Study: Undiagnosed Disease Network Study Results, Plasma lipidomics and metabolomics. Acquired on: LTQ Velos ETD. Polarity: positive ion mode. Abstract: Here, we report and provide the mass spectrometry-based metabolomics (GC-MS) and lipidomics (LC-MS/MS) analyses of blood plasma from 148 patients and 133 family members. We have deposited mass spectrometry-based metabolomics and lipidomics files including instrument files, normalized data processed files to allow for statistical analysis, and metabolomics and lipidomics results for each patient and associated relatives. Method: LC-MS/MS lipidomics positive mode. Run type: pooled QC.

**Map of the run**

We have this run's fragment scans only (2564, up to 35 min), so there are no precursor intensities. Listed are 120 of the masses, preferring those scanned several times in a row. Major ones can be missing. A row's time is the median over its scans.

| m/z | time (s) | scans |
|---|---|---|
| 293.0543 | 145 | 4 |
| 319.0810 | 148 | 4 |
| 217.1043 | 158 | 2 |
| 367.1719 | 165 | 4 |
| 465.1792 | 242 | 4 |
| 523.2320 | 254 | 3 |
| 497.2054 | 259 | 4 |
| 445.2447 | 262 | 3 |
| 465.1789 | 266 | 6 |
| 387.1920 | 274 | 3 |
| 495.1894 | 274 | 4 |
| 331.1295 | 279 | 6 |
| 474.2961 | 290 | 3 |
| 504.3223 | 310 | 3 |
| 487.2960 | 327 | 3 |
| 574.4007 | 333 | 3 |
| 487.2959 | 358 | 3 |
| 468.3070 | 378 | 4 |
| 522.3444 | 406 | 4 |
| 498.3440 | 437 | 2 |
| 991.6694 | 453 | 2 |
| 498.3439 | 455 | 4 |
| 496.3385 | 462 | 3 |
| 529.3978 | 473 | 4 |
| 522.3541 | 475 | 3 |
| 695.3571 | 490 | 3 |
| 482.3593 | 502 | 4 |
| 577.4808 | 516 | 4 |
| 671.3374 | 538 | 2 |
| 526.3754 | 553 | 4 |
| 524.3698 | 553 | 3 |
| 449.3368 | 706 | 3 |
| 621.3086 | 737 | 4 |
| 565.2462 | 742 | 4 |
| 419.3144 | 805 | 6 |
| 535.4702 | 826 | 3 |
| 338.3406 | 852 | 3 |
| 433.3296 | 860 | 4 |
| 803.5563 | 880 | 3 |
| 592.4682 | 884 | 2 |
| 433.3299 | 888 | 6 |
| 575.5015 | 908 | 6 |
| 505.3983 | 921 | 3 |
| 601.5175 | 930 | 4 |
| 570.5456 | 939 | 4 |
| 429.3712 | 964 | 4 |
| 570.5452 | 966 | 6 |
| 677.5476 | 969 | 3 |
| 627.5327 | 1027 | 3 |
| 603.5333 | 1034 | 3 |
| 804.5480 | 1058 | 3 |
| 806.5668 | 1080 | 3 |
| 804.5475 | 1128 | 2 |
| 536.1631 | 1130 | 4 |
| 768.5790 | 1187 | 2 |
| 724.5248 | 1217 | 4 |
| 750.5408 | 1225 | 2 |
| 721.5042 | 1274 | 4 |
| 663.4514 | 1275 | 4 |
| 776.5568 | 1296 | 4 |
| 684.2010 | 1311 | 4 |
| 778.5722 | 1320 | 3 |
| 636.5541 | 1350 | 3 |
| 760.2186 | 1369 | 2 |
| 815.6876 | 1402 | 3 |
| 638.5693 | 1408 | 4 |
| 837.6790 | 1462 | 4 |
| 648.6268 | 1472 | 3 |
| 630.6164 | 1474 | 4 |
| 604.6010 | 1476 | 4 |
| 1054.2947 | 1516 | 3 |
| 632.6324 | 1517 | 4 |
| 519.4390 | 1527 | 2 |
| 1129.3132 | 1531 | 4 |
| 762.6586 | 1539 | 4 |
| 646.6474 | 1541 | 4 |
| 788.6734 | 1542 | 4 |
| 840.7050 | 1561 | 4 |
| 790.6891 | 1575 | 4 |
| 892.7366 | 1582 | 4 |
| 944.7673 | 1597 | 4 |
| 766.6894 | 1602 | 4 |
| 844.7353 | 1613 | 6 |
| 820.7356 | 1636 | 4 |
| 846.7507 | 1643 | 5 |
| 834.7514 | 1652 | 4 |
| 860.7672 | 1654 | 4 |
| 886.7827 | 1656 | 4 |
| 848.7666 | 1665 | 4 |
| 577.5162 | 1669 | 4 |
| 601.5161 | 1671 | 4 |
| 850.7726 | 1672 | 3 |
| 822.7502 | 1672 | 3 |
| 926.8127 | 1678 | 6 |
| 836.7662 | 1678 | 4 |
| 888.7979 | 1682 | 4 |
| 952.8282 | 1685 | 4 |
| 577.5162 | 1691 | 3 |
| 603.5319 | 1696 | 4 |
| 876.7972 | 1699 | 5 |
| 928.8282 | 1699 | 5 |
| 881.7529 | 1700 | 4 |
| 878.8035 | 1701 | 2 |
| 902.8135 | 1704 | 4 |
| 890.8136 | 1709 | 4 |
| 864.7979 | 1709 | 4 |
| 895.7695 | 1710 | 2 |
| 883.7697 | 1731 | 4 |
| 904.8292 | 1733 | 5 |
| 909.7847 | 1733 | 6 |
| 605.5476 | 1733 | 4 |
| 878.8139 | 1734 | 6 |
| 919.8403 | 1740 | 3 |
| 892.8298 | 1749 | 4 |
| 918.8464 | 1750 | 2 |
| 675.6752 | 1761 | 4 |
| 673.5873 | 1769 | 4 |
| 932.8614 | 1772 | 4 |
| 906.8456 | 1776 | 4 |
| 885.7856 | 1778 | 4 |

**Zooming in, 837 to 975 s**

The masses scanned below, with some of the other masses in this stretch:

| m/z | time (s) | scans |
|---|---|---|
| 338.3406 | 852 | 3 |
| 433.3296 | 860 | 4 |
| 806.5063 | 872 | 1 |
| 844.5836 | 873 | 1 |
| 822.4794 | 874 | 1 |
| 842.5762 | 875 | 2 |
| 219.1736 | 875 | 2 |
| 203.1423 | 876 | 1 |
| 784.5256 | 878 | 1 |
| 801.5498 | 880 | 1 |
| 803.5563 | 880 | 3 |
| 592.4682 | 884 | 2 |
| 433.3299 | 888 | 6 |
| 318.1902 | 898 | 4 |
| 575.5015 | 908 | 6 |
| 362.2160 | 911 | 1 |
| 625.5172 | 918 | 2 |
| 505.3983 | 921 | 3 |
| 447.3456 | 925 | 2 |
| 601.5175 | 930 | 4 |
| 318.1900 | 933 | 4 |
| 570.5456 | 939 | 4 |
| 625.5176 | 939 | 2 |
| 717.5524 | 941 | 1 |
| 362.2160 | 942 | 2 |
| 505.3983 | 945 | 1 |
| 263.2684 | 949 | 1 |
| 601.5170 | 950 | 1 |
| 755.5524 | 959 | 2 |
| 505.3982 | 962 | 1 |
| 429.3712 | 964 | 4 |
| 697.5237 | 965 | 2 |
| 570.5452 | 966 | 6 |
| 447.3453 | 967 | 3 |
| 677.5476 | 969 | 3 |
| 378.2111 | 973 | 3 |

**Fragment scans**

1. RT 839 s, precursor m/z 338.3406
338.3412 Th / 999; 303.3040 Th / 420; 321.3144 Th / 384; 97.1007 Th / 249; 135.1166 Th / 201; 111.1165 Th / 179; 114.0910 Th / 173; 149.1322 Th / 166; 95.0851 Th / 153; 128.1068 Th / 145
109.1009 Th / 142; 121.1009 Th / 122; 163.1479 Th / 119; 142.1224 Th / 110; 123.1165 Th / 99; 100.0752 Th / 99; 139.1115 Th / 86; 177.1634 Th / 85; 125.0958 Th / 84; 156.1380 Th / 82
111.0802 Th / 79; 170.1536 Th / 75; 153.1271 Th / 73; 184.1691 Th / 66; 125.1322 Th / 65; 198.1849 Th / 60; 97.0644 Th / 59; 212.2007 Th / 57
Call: Likely formula C22H43NO ([M+H]+, ion C22H44NO+). Confidence 0.97. Class: Fatty Acyls.
Peak formulas, by exact mass:
95.0851 C7H11+
97.0644 C6H9O+
97.1007 C7H13+
100.0752 C5H10NO+
109.1009 C8H13+
111.0802 C7H11O+
111.1165 C8H15+
114.0910 C6H12NO+
121.1009 C9H13+
123.1165 C9H15+
125.0958 C8H13O+
125.1322 C9H17+
128.1068 C7H14NO+
135.1166 C10H15+
139.1115 C9H15O+
142.1224 C8H16NO+
149.1322 C11H17+
153.1271 C10H17O+
156.1380 C9H18NO+
163.1479 C12H19+
170.1536 C10H20NO+
177.1634 C13H21+
184.1691 C11H22NO+
198.1849 C12H24NO+
212.2007 C13H26NO+
303.3040 C22H39+
321.3144 C22H41O+
338.3412 precursor

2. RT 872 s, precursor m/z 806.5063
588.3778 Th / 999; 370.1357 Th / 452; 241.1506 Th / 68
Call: Likely formula C48H69N3O6 ([M+Na]+, ion C48H69N3NaO6+). Confidence 0.75. Class: Benzene and substituted derivatives. A better scan would help confirm this.
Peak formulas, by exact mass:
370.1357 C17H21N3NaO5+

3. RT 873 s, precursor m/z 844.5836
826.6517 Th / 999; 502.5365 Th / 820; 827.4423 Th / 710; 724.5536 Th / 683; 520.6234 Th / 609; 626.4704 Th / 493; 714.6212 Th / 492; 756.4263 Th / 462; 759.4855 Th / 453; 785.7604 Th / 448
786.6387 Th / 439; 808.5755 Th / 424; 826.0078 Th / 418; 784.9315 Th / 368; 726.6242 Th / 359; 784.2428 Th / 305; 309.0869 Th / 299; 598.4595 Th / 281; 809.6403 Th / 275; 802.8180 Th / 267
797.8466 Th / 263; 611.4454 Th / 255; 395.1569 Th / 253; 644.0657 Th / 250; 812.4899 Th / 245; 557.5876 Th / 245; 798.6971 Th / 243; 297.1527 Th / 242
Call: Tentative composition C49H83NO8P+. A better scan would help confirm this.

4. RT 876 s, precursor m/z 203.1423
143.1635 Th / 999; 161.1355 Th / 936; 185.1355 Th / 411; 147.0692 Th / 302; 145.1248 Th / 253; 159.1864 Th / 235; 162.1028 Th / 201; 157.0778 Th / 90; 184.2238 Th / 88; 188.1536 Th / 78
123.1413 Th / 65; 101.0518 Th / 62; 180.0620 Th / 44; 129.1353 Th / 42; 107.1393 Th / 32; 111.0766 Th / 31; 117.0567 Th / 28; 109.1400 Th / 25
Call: Tentative composition C14H19O+. The call may need more than this one scan. Much of the strong signal is not assigned to this ion.

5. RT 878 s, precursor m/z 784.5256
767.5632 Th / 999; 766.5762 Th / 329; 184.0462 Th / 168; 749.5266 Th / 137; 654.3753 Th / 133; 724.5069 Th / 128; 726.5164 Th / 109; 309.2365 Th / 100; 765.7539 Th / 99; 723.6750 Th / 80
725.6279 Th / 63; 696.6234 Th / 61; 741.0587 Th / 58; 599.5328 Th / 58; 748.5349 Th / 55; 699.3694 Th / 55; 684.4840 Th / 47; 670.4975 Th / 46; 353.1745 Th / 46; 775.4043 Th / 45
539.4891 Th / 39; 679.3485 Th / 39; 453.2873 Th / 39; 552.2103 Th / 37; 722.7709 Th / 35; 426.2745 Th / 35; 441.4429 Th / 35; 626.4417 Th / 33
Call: Tentative composition C46H75NO7P+. A better scan would help confirm this.

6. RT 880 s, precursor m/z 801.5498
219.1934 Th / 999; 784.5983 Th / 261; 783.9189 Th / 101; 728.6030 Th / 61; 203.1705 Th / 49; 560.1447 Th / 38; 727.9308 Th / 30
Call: [M+NH4]+ of C48H69N3O6; a weak lead is Irganox 3114, CC(C)(C)c1cc(Cn2c(=O)n(Cc3cc(C(C)(C)C)c(O)c(C(C)(C)C)c3)c(=O)n(Cc3cc(C(C)(C)C)c(O)c(C(C)(C)C)c3)c2=O)cc(C(C)(C)C)c1O or something close to it. A better scan would help confirm this. Confidence 0.67.
Ranked candidates for C48H69N3O6 [M+NH4]+:
0.28 Irganox 3114, CC(C)(C)c1cc(Cn2c(=O)n(Cc3cc(C(C)(C)C)c(O)c(C(C)(C)C)c3)c(=O)n(Cc3cc(C(C)(C)C)c(O)c(C(C)(C)C)c3)c2=O)cc(C(C)(C)C)c1O
0.72 not listed

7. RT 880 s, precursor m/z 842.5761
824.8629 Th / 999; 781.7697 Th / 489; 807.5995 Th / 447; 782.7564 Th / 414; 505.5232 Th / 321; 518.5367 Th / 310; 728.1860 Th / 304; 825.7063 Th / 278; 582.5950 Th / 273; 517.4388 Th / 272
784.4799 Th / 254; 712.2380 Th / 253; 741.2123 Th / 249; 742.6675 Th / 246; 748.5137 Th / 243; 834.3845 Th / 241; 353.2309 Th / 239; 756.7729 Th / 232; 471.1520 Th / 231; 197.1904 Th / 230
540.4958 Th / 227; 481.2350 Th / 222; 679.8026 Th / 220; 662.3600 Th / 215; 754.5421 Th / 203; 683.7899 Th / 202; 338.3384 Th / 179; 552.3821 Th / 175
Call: Tentative composition C50H76N5O6+. This ion alone may not settle the call.

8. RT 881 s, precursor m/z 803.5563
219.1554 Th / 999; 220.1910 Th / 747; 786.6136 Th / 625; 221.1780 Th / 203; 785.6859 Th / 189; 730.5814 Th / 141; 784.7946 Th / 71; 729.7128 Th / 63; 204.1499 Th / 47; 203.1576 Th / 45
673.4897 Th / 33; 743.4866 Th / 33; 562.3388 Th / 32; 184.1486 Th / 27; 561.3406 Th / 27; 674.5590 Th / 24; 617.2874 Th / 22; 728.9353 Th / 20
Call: Tentative composition C48H73N4O6+. What was isolated is the M+2 isotope of that ion.

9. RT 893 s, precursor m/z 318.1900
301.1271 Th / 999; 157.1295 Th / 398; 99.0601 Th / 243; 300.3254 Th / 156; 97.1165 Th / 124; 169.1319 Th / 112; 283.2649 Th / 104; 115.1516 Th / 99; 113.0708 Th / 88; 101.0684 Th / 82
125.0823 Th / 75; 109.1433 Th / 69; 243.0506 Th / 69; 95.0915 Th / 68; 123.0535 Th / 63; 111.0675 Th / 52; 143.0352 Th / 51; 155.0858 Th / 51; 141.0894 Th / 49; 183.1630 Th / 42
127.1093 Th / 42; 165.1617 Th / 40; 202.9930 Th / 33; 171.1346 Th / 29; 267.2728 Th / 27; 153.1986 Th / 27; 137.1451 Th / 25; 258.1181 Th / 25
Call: Ion formula C15H28NO6+; adduct and structure open. A better scan would help confirm this. Much of the strong signal is not assigned to this ion.

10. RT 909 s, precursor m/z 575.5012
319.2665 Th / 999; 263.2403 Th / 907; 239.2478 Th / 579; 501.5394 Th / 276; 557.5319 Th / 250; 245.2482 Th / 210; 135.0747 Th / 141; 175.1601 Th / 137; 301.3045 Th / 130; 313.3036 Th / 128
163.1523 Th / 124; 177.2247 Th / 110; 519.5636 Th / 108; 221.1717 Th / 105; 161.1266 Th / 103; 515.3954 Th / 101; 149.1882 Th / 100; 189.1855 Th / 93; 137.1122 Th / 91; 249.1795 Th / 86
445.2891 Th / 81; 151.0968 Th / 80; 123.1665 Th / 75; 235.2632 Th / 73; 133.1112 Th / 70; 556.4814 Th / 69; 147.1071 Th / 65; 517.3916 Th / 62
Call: Tentative composition C37H67O4+.

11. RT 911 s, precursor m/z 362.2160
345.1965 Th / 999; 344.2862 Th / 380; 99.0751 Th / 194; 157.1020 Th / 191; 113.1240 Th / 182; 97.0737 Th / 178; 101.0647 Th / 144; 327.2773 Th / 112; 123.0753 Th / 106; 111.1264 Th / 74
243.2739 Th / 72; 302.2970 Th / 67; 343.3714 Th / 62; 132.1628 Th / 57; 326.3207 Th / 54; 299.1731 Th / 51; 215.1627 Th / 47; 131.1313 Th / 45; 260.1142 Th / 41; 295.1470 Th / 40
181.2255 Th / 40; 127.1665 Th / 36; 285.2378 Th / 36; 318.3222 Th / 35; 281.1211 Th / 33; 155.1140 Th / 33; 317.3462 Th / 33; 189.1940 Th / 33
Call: Ion formula C17H32NO7+; adduct and structure open. A better scan would help confirm this.

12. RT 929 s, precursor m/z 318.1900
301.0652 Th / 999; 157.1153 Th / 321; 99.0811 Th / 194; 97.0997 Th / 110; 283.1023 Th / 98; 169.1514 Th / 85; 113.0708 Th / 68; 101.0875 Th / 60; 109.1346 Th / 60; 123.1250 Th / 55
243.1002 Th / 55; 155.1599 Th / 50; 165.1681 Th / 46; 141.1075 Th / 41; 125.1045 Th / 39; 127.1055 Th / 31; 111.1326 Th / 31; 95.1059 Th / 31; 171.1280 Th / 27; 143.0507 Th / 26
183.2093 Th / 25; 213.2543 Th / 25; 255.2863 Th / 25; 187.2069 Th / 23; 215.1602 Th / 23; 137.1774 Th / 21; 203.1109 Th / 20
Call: Ion formula C15H28NO6+; adduct and structure open. A better scan would help confirm this. Much of the strong signal is not assigned to this ion.

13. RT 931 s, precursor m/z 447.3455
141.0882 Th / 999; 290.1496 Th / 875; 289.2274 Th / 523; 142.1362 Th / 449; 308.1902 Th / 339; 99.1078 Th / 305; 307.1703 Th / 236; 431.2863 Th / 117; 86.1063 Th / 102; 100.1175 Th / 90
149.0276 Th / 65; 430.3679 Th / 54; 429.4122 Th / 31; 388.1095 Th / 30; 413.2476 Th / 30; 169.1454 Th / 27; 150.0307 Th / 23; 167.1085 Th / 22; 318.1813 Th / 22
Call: Tentative composition C28H47O4+. Much of the strong signal is not assigned to this ion.

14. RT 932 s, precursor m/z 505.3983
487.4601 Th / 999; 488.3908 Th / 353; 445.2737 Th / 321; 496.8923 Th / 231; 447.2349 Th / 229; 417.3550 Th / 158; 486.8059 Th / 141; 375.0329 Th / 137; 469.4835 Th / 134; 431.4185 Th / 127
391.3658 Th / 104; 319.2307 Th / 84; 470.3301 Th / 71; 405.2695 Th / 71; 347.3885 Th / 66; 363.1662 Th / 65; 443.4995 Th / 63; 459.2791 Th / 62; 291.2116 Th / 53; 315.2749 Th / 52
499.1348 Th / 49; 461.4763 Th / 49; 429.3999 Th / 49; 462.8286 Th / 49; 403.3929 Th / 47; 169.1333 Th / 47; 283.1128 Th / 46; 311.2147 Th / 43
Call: Tentative composition C30H53N2O4+. A better scan would help confirm this.

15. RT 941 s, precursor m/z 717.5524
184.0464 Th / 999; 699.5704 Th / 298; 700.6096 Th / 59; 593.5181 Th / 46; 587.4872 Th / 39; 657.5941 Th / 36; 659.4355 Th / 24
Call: A weak lead: SM 34:2;O3, C39H77N2O7P, [M+H]+. A better scan would help confirm this. Confidence 0.67.
Peak formulas, by exact mass:
184.0464 C7H8N2O4+•

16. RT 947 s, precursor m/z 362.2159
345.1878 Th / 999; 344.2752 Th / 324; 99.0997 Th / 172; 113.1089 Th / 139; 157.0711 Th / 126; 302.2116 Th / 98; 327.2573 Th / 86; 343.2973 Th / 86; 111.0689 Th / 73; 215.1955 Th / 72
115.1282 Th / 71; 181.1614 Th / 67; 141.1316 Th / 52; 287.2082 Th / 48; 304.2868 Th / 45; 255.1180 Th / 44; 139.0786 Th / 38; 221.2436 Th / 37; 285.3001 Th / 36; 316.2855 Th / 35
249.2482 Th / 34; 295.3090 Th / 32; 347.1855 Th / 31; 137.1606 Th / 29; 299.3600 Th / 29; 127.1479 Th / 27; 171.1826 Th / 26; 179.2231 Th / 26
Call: Ion formula C17H32NO7+; adduct and structure open. A better scan would help confirm this.

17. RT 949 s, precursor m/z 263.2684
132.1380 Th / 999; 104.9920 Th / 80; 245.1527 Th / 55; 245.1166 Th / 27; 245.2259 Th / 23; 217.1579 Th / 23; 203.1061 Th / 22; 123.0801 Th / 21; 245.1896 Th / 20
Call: Tentative composition C14H35N2O2+. Confidence 0.74.
Peak formulas, by exact mass:
132.1380 C7H18NO+

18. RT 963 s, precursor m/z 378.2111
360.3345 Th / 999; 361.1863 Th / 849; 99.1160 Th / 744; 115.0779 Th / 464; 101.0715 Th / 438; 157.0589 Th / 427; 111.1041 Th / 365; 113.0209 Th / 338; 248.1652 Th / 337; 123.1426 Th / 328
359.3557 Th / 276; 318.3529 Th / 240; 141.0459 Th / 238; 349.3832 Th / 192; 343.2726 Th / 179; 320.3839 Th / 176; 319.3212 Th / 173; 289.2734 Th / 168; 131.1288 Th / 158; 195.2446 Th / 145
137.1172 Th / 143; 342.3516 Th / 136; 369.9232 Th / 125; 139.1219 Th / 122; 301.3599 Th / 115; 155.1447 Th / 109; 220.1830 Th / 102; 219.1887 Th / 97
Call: Tentative composition C17H32NO8+. A better scan would help confirm this.

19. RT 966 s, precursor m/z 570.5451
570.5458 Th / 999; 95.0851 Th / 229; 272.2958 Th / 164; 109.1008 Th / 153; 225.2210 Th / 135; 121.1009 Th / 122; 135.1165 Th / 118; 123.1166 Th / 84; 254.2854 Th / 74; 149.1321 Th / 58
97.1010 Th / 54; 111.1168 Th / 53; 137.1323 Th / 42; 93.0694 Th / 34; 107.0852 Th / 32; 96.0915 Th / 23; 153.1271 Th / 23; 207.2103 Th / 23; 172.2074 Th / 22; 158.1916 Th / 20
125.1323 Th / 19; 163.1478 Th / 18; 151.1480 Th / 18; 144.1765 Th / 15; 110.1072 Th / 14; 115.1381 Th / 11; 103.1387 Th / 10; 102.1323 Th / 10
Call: Fragments with one fitting formula: 163.1478 C12H19+, 153.1271 C10H17O+, 151.1480 C11H19+, 149.1321 C11H17+, 137.1323 C10H17+, 135.1165 C10H15+, 125.1323 C9H17+, 123.1166 C9H15+, 121.1009 C9H13+, 111.1168 C8H15+, 109.1008 C8H13+, 107.0852 C8H11+, 97.1010 C7H13+, 95.0851 C7H11+, 93.0694 C7H9+. No confident formula. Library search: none.

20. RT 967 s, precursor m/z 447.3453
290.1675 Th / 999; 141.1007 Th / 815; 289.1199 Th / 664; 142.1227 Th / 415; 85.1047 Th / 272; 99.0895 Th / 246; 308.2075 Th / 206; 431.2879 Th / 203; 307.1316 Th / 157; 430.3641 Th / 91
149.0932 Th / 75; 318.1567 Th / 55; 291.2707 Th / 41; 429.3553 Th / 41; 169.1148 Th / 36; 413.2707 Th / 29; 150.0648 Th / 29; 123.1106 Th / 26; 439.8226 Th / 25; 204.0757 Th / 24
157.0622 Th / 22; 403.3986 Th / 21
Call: Tentative composition C28H47O4+. A better scan would help confirm this. Much of the strong signal is not assigned to this ion.

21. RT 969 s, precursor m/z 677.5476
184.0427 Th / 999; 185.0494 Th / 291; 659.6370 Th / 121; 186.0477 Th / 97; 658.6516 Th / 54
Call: Tentative composition C37H76N2O6P+. What was isolated is the M+2 isotope of that ion. Confidence 0.53.

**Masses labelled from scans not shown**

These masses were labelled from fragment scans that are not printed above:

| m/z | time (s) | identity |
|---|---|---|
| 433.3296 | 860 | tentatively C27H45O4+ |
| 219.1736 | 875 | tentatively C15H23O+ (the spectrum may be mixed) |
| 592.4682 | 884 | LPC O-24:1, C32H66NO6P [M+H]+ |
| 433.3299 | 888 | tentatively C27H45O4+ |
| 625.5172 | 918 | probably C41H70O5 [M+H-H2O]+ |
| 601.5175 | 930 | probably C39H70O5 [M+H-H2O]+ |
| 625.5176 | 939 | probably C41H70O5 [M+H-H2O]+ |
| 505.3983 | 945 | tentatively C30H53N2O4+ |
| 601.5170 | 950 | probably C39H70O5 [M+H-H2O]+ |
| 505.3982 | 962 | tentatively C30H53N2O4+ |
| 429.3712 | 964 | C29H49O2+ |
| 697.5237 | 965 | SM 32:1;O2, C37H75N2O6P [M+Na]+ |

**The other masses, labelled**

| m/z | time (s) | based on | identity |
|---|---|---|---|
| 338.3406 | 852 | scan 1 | probably C22H43NO [M+H]+ |
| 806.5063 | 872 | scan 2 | probably C48H69N3O6 [M+Na]+ |
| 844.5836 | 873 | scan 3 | tentatively C49H83NO8P+ |
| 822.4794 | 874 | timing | probably [M+K]+ of the molecule that gives 806.5063 (C48H69N3O6) |
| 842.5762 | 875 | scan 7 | tentatively C50H76N5O6+ |
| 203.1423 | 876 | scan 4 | tentatively C14H19O+ (the spectrum may be mixed) |
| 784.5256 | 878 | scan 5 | tentatively C46H75NO7P+ |
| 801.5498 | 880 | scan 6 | tentatively Irganox 3114 or an isomer, C48H69N3O6 [M+NH4]+, usually a lab contaminant |
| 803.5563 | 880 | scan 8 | perhaps an isotope peak of C48H73N4O6+ |
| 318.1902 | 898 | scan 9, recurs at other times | probably C15H28NO6+ (the spectrum may be mixed) (perhaps background, or a peak's tail) |
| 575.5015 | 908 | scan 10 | tentatively C37H67O4+ |
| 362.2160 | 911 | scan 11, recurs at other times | probably C17H32NO7+ (perhaps background, or a peak's tail) |
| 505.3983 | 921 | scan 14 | tentatively C30H53N2O4+ |
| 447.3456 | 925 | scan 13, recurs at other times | tentatively C28H47O4+ (the spectrum may be mixed) (perhaps background, or a peak's tail) |
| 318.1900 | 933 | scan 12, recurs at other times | probably C15H28NO6+ (the spectrum may be mixed) (perhaps background, or a peak's tail) |
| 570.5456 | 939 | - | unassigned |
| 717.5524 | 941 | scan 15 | tentatively SM 34:2;O3, C39H77N2O7P [M+H]+ |
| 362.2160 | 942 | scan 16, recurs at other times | probably C17H32NO7+ (perhaps background, or a peak's tail) |
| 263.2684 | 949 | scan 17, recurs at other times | tentatively C14H35N2O2+ (perhaps background, or a peak's tail) |
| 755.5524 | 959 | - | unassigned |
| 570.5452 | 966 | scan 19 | unassigned |
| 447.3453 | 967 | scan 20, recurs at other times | tentatively C28H47O4+ (the spectrum may be mixed) (perhaps background, or a peak's tail) |
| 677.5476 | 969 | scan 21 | perhaps an isotope peak of C37H76N2O6P+ |
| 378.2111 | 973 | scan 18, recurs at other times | tentatively C17H32NO8+ (perhaps background, or a peak's tail) |

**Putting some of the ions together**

- At 872 s, 2 masses probably come from one molecule, C48H69N3O6: 806.5063 [M+Na]+ and 822.4794 [M+K]+.